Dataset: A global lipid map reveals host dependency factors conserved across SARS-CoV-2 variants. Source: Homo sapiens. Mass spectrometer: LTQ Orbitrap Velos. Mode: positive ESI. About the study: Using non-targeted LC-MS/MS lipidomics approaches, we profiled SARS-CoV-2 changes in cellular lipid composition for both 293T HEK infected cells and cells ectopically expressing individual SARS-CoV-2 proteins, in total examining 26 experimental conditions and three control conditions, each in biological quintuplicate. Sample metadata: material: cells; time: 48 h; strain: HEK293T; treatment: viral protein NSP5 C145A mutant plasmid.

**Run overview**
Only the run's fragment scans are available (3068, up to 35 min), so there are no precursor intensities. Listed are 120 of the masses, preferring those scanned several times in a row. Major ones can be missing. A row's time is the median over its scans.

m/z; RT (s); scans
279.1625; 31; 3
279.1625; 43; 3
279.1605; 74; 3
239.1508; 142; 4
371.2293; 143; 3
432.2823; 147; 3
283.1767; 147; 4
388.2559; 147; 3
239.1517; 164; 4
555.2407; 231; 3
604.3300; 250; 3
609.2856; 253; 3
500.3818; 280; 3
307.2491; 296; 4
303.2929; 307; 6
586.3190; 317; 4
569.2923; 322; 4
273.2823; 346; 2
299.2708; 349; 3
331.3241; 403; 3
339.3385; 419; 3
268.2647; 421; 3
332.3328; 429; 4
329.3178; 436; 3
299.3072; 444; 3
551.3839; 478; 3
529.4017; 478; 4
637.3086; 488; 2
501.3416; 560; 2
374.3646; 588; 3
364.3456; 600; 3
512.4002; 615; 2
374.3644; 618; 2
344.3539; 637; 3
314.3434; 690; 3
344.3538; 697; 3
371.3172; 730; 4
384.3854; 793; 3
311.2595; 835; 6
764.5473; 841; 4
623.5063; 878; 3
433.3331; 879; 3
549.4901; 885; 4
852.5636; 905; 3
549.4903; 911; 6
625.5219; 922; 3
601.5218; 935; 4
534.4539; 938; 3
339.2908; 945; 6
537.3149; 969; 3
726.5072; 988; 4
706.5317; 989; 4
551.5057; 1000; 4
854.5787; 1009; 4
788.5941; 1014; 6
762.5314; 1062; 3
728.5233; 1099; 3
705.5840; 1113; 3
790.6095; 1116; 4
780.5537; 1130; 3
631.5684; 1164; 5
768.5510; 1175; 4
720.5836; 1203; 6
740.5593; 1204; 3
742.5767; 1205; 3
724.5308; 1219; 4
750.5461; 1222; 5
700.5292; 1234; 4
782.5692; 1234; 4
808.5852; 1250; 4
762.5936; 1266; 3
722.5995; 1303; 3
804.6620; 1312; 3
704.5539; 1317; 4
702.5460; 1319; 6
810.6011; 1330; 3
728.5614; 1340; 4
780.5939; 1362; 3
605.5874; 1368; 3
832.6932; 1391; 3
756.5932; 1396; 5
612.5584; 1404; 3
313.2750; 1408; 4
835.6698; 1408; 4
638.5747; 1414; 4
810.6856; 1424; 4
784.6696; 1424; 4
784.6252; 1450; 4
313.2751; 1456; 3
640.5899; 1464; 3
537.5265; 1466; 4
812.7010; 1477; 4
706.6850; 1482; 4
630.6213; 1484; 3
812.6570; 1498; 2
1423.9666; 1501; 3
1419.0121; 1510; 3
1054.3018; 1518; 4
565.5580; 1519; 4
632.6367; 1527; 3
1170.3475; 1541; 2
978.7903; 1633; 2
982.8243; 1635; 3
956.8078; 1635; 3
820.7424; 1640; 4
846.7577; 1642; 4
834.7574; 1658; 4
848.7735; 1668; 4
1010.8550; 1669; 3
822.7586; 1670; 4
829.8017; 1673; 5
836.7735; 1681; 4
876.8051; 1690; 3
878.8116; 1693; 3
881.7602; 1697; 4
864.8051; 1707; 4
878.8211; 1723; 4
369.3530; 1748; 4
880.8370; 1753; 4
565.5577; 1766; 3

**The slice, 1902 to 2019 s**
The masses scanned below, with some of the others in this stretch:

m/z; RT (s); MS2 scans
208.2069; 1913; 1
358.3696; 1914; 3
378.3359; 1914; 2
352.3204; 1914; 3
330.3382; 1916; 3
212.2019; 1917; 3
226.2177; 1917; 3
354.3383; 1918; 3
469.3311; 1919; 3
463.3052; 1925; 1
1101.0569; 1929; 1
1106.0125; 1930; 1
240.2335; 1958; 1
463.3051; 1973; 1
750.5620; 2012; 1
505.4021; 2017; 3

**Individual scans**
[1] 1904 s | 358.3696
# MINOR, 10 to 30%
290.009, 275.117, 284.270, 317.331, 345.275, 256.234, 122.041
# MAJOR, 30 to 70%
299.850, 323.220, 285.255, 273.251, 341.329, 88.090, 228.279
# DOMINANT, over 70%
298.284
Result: Best ion formula, uncertain: C22H48NO2+.

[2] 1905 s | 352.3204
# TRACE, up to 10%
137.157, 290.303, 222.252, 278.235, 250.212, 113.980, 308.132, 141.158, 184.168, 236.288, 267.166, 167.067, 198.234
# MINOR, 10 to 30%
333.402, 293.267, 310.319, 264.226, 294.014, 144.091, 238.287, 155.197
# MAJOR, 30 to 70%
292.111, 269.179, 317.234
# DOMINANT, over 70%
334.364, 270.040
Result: Best ion formula, uncertain: C20H43NNaO2+. Another ion of the same compound would help confirm this. Some main peaks are unassigned, so the spectrum may be mixed.

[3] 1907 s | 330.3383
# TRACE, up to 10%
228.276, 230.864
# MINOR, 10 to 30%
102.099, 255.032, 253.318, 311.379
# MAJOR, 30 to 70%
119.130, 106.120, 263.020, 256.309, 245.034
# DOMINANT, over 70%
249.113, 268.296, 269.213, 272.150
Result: Best ion formula, uncertain: C20H44NO2+. Some main peaks are unassigned, so the spectrum may be mixed.

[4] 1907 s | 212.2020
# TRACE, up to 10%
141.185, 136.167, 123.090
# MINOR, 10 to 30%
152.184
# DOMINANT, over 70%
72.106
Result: Best ion formula, uncertain: C13H26NO+. Some main peaks are unassigned, so the spectrum may be mixed.

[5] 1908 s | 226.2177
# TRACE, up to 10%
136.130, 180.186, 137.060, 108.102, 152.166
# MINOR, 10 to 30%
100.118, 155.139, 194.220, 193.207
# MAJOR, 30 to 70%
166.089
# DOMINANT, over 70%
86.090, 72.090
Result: Best ion formula, uncertain: C14H28NO+. This scan alone may not settle the call. Some main peaks are unassigned, so the spectrum may be mixed.

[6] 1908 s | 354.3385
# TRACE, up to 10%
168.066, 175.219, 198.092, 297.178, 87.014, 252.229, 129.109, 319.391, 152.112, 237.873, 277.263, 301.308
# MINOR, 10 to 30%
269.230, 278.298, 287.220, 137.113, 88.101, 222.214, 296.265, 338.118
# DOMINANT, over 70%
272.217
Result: Best ion formula, uncertain: C22H44NO2+. This scan alone may not settle the call. Some main peaks are unassigned, so the spectrum may be mixed.

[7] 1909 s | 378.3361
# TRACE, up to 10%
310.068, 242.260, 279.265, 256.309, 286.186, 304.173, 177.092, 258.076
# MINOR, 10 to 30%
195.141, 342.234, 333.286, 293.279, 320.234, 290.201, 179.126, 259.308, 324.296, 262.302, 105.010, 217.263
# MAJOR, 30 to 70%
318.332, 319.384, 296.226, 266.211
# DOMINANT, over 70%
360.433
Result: Best ion formula, uncertain: C22H45NNaO2+. Another ion of the same compound would help confirm this. Some main peaks are unassigned, so the spectrum may be mixed.

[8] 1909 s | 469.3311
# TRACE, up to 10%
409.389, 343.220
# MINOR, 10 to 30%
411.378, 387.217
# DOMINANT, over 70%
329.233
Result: Ion formula C28H46NaO4+; adduct and structure open. This scan alone may not settle the call. Some main peaks are unassigned, so the spectrum may be mixed.

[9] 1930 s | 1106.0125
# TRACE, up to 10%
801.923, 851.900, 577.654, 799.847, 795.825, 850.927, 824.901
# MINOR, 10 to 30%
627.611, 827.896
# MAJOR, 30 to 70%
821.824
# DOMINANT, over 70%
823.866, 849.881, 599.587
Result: Best ion formula, uncertain: C71H134NaO6+.
Peaks:
- 627.611 C43H79O2+
- 827.896 C58H115O+
- 851.900 C60H115O+

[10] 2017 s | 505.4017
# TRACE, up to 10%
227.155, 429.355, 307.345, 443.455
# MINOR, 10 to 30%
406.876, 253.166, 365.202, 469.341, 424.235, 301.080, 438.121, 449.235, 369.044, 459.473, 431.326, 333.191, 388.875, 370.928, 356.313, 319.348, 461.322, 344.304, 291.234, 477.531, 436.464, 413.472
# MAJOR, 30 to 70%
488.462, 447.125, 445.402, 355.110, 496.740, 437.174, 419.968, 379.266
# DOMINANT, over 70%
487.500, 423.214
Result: Best ion formula, uncertain: C30H53N2O4+. This scan alone may not settle the call. Some main peaks are unassigned, so the spectrum may be mixed.

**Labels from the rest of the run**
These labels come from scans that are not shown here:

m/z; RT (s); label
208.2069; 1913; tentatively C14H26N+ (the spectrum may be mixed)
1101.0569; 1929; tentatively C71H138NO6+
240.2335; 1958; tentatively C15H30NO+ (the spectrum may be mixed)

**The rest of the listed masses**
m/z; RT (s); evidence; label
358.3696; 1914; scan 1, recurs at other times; tentatively C22H48NO2+ (perhaps background, or a peak's tail)
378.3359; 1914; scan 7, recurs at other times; tentatively C22H45NNaO2+ (the spectrum may be mixed) (perhaps background, or a peak's tail)
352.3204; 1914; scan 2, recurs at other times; tentatively C20H43NNaO2+ (the spectrum may be mixed) (perhaps background, or a peak's tail)
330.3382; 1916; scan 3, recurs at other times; tentatively C20H44NO2+ (the spectrum may be mixed) (perhaps background, or a peak's tail)
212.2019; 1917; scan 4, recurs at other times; tentatively C13H26NO+ (the spectrum may be mixed) (perhaps background, or a peak's tail)
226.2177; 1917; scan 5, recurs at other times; tentatively C14H28NO+ (the spectrum may be mixed) (perhaps background, or a peak's tail)
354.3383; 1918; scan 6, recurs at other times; tentatively C22H44NO2+ (the spectrum may be mixed) (perhaps background, or a peak's tail)
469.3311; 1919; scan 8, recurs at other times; probably C28H46NaO4+ (the spectrum may be mixed) (perhaps background, or a peak's tail)
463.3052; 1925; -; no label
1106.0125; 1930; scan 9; tentatively C71H134NaO6+
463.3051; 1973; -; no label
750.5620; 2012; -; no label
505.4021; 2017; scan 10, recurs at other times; tentatively C30H53N2O4+ (the spectrum may be mixed) (perhaps background, or a peak's tail)